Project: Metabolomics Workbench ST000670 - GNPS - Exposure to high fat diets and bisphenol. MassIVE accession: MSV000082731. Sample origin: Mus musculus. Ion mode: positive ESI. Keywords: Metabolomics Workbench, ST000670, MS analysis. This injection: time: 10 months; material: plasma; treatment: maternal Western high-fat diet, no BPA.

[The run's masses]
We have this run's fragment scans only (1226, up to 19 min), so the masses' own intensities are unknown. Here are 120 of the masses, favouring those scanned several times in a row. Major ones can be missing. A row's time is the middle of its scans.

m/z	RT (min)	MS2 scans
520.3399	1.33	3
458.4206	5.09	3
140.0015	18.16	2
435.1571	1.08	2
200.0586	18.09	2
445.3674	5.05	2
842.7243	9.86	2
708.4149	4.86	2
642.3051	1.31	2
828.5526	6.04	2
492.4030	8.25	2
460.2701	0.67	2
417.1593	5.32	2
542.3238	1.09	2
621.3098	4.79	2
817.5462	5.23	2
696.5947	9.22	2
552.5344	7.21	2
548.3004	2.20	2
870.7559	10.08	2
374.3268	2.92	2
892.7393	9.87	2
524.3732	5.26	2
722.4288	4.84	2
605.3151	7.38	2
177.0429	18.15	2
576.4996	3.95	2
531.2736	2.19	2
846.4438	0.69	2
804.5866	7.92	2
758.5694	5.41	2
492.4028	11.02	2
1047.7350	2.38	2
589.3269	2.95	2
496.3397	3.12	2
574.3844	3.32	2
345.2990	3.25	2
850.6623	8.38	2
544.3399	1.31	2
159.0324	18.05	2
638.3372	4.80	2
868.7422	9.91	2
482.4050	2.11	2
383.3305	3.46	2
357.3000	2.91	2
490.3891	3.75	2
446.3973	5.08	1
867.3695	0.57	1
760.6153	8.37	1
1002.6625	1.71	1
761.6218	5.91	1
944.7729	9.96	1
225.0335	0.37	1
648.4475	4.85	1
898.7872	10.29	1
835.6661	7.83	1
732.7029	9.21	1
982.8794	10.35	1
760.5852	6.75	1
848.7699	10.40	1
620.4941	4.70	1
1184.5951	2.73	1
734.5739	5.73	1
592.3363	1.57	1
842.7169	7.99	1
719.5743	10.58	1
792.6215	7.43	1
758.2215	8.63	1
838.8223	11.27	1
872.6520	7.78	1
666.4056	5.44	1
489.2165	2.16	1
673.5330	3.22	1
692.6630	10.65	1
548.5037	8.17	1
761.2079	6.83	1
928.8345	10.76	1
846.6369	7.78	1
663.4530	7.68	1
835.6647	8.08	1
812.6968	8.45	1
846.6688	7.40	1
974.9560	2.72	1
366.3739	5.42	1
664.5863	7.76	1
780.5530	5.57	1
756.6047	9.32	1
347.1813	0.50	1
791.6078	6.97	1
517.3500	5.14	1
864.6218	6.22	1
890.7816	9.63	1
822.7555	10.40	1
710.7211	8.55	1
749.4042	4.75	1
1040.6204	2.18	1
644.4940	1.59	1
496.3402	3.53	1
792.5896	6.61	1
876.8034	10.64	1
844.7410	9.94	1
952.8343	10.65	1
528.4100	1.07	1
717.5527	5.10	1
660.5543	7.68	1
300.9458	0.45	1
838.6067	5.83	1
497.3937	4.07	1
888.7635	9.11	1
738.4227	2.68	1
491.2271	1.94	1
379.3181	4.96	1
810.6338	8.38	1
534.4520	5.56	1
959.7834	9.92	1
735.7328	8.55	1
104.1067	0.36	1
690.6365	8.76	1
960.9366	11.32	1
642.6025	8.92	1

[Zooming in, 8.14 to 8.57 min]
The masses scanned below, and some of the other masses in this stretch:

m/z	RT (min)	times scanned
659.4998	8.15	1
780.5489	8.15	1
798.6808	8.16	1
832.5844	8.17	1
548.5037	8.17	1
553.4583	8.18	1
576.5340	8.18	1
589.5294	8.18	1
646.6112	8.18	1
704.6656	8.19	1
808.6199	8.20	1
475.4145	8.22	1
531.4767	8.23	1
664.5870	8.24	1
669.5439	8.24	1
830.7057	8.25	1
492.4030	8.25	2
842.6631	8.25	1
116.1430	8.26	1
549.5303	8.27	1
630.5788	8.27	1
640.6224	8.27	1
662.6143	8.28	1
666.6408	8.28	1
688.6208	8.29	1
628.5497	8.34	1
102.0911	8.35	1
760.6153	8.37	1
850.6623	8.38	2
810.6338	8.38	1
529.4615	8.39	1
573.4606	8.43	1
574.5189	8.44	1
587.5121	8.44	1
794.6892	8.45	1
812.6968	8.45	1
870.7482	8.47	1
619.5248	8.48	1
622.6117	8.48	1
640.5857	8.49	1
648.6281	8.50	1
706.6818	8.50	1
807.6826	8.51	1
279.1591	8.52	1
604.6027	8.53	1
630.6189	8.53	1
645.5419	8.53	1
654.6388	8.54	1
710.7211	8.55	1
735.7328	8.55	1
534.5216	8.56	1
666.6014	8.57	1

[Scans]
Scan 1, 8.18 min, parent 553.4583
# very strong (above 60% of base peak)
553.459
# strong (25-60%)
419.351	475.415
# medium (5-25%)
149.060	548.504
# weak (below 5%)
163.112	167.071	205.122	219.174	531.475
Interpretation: Likely Irganox 1076, CCCCCCCCCCCCCCCCCCOC(=O)CCc1cc(C(C)(C)C)c(O)c(C(C)(C)C)c1 or a close isomer (C35H62O3, [M+Na]+). Another ion of the same compound would help confirm this. Confidence 0.72.
Assigned peaks:
- 149.060 C9H9O2+
- 163.112 C11H15O+
- 167.071 C9H11O3+
- 219.174 C15H23O+
- 553.459 precursor

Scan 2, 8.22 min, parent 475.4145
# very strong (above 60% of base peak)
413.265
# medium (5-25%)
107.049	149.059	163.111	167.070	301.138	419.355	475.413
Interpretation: Tentative composition C31H55O3+. Some main peaks are unassigned, so the spectrum may be mixed.

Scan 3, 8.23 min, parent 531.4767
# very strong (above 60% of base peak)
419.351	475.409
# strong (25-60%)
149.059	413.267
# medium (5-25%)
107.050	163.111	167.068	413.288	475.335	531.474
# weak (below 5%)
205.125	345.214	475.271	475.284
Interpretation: Appears at about the same time as scan 1, and together they fit one molecule, C35H62O3, as [M+Na]+ there and [M+H]+ here. That would make the ion C35H63O3+.

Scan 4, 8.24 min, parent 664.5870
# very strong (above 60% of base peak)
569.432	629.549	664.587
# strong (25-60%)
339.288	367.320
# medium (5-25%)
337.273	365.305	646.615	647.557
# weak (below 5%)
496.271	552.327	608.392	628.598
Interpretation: Lipid: DG 38:3 (C41H74O5, [M+NH4]+).
Assigned peaks:
- 337.273 C21H37O3+
- 339.288 C21H39O3+
- 365.305 C23H41O3+
- 367.320 C23H43O3+
- 629.549 C41H73O4+ (H2O + NH3 lost)
- 647.557 C41H75O5+ (NH3 lost)
- 664.587 precursor

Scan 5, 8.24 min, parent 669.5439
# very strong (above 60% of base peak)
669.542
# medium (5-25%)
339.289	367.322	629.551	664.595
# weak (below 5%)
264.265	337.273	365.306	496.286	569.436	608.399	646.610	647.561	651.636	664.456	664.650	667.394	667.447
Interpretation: Elutes with scan 4, and together they fit one molecule, C41H74O5, as [M+NH4]+ there and [M+Na]+ here. So this ion is probably C41H74NaO5+.
Assigned peaks:
- 367.322 C23H43O3+
- 669.542 precursor

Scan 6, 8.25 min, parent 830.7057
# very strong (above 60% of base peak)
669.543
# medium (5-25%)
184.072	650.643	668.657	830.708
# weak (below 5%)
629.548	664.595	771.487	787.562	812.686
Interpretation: Tentative composition C48H96NO9+. A better scan would help confirm this.

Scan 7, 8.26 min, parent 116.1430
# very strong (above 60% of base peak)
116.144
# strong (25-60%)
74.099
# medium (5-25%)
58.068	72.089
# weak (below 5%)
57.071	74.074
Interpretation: Tentative composition C7H18N+.

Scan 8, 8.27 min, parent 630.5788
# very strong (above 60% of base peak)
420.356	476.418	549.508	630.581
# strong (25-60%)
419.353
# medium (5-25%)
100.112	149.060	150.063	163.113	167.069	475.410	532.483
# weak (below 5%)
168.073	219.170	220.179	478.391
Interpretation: C39H77NNaO3+; most likely C39H77NO3 as [M+Na]+. No structure assigned. Confidence 0.89. Class: Sphingolipids. A better scan would help confirm this.
Assigned peaks:
- 100.112 C6H14N+
- 163.113 C11H15O+
- 167.069 C7H12NaO3+
- 419.353 C25H48NaO3+
- 475.410 C29H56NaO3+
- 630.581 precursor

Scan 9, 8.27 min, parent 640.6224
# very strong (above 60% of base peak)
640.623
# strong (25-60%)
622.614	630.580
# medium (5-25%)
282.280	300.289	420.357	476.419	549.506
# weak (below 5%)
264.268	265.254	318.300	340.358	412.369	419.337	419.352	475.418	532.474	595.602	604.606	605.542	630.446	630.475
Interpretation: The ion is C40H82NO4+. A better scan would help confirm this.

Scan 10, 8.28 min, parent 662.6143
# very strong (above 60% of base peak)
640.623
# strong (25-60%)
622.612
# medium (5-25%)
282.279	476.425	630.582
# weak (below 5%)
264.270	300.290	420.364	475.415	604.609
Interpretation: Reads as inorganic or metal-containing ion. Confidence 0.80.

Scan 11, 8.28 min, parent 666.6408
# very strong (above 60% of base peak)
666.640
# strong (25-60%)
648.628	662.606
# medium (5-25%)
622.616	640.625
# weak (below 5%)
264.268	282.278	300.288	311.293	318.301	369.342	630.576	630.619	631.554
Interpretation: The ion is C42H84NO4+.

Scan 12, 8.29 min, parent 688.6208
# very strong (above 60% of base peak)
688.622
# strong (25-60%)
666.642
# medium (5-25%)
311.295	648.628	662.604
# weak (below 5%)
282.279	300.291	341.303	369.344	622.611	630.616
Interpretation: The ion is C42H83NNaO4+. Another ion of the same compound would help confirm this.

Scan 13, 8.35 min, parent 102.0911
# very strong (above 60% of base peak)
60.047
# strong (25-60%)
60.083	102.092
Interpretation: Tentative composition C5H12NO+.

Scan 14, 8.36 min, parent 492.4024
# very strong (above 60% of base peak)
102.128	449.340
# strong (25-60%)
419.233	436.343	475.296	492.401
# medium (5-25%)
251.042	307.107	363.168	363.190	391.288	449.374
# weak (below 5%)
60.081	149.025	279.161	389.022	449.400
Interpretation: Tentative composition C30H54NO4+. A better scan would help confirm this.

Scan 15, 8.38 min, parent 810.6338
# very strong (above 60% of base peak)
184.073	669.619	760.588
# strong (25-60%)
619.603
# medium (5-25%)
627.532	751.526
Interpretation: Tentative composition C47H89NO7P+. Confidence 0.89. Class: Glycerophospholipids. A better scan would help confirm this.
Assigned peaks:
- 184.073 C5H15NO4P+
- 619.603 C41H79O3+
- 627.532 C41H71O4+
- 669.619 C45H81O3+

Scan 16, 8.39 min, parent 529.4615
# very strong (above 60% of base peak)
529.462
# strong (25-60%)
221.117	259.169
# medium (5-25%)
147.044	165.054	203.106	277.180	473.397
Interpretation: [M+H]+ of C35H60O3; a weak lead is CCCCCCCCCCCCCCCCCCOC(=O)C=Cc1cc(C(C)(C)C)c(O)c(C(C)(C)C)c1 or something close to it. Confidence 0.67.
Assigned peaks:
- 147.044 C9H7O2+
- 165.054 C9H9O3+
- 203.106 C13H15O2+
- 221.117 C13H17O3+
- 259.169 C17H23O2+
- 277.180 C17H25O3+
- 473.397 C31H53O3+ (C4H8 lost)
- 529.462 precursor

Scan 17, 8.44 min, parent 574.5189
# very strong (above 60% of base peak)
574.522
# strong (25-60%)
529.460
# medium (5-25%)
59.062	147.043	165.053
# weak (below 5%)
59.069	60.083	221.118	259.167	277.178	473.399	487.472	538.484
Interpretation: C37H68NO3+; most likely C37H64O3 as [M+NH4]+. No structure assigned. Confidence 0.79.
Structure candidates for C37H64O3 [M+NH4]+, most likely first:
- CCCCCCCCCCCCCCCCCCCCOC(=O)C=Cc1cc(C(C)(C)C)c(O)c(C(C)(C)C)c1 (in silico), p=20%
- not listed, p=80%
Assigned peaks:
- 147.043 C9H7O2+
- 221.118 C13H17O3+
- 277.178 C17H25O3+
- 473.399 C31H53O3+
- 487.472 C33H61NO+•
- 529.460 C35H61O3+ (C2H7N lost)
- 574.522 precursor

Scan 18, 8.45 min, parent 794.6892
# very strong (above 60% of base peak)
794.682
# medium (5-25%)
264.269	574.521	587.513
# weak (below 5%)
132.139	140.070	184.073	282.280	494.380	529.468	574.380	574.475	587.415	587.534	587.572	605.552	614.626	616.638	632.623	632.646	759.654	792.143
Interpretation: C48H92NO7+; most likely C48H93NO8 as [M+H-H2O]+. No structure assigned. Confidence 1.00.
Assigned peaks:
- 132.139 C7H18NO+
- 140.070 C7H10NO2+
- 264.269 C18H34N+
- 282.280 C18H36NO+
- 574.521 C37H68NO3+
- 605.552 C39H73O4+
- 614.626 C42H80NO+
- 616.638 C42H82NO+
- 759.654 C48H87O6+ (H2O + NH3 lost)
- 794.682 precursor

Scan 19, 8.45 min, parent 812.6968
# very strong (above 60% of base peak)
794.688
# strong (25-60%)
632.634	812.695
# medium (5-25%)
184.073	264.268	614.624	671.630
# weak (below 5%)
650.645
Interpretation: Elutes with scan 18, and the two masses fit one molecule, C48H93NO8, as [M+H-H2O]+ there and [M+H]+ here. So this ion is probably C48H94NO8+.
Assigned peaks:
- 264.268 C18H34N+
- 614.624 C42H80NO+
- 632.634 C42H82NO2+
- 650.645 C42H84NO3+
- 671.630 C45H83O3+
- 794.688 C48H92NO7+ (H2O lost)
- 812.695 precursor

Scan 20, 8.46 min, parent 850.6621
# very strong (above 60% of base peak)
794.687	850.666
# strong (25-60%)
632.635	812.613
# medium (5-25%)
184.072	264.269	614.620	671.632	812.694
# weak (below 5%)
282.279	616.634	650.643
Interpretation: Tentative composition C50H93NO7P+. A better scan would help confirm this.

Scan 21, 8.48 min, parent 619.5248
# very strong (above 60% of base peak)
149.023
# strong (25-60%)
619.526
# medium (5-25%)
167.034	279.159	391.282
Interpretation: Tentative composition C37H72NaO5+. A better scan would help confirm this.

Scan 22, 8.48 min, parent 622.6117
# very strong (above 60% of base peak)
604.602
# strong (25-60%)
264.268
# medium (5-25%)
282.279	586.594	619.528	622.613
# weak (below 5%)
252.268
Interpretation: ceramide; Cer 18:1;O2/22:0; C40H79NO3; [M+H]+.
Assigned peaks:
- 252.268 C17H34N+
- 264.268 C18H34N+
- 282.279 C18H36NO+
- 586.594 C40H76NO+ (2 H2O lost)
- 604.602 C40H78NO2+ (H2O lost)
- 622.613 precursor

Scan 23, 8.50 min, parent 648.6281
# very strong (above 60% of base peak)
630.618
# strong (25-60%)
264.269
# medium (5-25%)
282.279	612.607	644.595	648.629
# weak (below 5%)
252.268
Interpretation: Fragments are those of a ceramide. Mass fits Cer 18:1;O2/24:1, C42H81NO3, as [M+H]+.
Assigned peaks:
- 264.269 C18H34N+
- 282.279 C18H36NO+
- 612.607 C42H78NO+ (2 H2O lost)
- 630.618 C42H80NO2+ (H2O lost)
- 648.629 precursor

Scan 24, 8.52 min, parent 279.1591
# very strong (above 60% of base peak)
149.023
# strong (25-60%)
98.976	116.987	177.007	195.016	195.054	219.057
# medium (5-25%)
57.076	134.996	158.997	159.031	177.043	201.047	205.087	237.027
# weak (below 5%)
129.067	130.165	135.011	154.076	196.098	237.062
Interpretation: C16H23O4+; most likely C16H22O4 as [M+H]+. No structure assigned. Some main peaks are unassigned, so the spectrum may be mixed.

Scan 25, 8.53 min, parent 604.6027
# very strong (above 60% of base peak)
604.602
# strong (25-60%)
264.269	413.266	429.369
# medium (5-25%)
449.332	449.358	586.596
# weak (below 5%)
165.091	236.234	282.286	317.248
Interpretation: Appears at about the same time as scan 22, and the two masses fit one molecule, C40H79NO3, as [M+H]+ there and [M+H-H2O]+ here. The ion is then C40H78NO2+.

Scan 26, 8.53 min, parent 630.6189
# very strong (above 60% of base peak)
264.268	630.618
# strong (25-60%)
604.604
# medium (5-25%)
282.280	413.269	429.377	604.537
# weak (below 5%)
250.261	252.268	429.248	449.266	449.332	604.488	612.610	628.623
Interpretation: Comes out with scan 23, and together they fit one molecule, C42H81NO3, as [M+H]+ there and [M+H-H2O]+ here. So this ion is probably C42H80NO2+.
Assigned peaks:
- 252.268 C17H34N+
- 264.268 C18H34N+
- 282.280 C18H36NO+
- 604.604 C40H78NO2+ (C2H2 lost)
- 612.610 C42H78NO+ (H2O lost)
- 630.618 precursor

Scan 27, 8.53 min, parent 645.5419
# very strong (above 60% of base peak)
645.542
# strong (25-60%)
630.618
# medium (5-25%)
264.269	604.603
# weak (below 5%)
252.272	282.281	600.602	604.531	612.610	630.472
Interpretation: The ion is C39H74NaO5+. Another ion of the same compound would help confirm this.

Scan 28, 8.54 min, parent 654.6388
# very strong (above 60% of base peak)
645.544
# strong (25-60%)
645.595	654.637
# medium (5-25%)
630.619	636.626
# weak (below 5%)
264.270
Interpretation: Reads as inorganic or metal-containing ion. Confidence 0.80.

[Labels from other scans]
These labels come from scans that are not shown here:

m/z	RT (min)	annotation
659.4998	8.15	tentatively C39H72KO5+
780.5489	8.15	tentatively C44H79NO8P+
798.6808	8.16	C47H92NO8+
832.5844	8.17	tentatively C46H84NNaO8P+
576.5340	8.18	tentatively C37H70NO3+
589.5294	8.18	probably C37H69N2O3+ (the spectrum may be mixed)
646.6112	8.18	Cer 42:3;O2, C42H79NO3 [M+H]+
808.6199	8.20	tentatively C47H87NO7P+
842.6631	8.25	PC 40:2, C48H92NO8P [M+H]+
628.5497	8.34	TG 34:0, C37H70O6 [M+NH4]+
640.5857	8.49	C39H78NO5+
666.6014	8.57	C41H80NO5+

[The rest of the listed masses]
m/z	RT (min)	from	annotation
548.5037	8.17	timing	probably [M+NH4]+ of the molecule that gives 553.4583 (likely Irganox 1076 or an isomer), usually a lab contaminant
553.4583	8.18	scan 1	likely Irganox 1076 or an isomer, C35H62O3 [M+Na]+, usually a lab contaminant
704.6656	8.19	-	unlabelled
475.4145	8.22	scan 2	tentatively C31H55O3+ (the spectrum may be mixed)
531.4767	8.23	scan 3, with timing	probably [M+H]+ of the molecule that gives 553.4583 (likely Irganox 1076 or an isomer), usually a lab contaminant
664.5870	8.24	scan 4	DG 38:3, C41H74O5 [M+NH4]+
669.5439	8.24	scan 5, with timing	probably [M+Na]+ of the molecule that gives 664.5870 (DG 38:3)
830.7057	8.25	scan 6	tentatively C48H96NO9+
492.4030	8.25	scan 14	tentatively C30H54NO4+
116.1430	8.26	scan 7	tentatively C7H18N+
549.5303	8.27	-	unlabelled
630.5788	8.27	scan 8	probably C39H77NO3 [M+Na]+
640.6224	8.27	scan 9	probably C40H82NO4+
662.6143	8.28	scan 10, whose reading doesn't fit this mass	unlabelled
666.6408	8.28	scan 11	probably C42H84NO4+
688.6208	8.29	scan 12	probably C42H83NNaO4+
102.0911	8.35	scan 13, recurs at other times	tentatively C5H12NO+ (perhaps background, or a peak's tail)
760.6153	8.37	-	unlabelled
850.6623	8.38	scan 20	tentatively C50H93NO7P+
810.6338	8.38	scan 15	tentatively C47H89NO7P+
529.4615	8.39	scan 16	tentatively CCCCCCCCCCCCCCCCCCOC(=O)C=Cc1cc(C(C)(C)C)c(O)c(C(C)(C)C)c1 or an isomer, C35H60O3 [M+H]+, usually a lab contaminant
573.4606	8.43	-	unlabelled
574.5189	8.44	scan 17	probably C37H64O3 [M+NH4]+
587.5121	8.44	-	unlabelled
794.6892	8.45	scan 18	probably C48H93NO8 [M+H-H2O]+
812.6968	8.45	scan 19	C48H94NO8+
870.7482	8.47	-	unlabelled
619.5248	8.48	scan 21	tentatively C37H72NaO5+
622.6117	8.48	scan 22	Cer 18:1;O2/22:0, C40H79NO3 [M+H]+
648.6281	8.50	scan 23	Cer 18:1;O2/24:1, C42H81NO3 [M+H]+
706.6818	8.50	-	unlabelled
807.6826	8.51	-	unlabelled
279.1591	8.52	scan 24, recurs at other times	probably C16H22O4 [M+H]+ (the spectrum may be mixed) (perhaps background, or a peak's tail)
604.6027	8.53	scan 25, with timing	probably [M+H-H2O]+ of the molecule that gives 622.6117 (Cer 18:1;O2/22:0)
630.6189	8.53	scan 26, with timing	probably [M+H-H2O]+ of the molecule that gives 648.6281 (Cer 18:1;O2/24:1)
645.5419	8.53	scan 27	probably C39H74NaO5+
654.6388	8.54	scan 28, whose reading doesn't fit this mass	unlabelled
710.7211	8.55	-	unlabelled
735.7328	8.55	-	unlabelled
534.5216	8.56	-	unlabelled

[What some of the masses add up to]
- At 8.18 min, 3 masses probably come from one molecule, likely Irganox 1076 or an isomer (C35H62O3), usually a lab contaminant: 553.4583 [M+Na]+, 531.4767 [M+H]+ and 548.5037 [M+NH4]+.
- At 8.24 min, 2 masses probably come from one molecule, DG 38:3 (C41H74O5): 664.5870 [M+NH4]+ and 669.5439 [M+Na]+.
- At 8.48 min, 2 masses probably come from one molecule, Cer 18:1;O2/22:0 (C40H79NO3): 622.6117 [M+H]+ and 604.6027 [M+H-H2O]+.
- At 8.50 min, 2 masses probably come from one molecule, Cer 18:1;O2/24:1 (C42H81NO3): 648.6281 [M+H]+ and 630.6189 [M+H-H2O]+.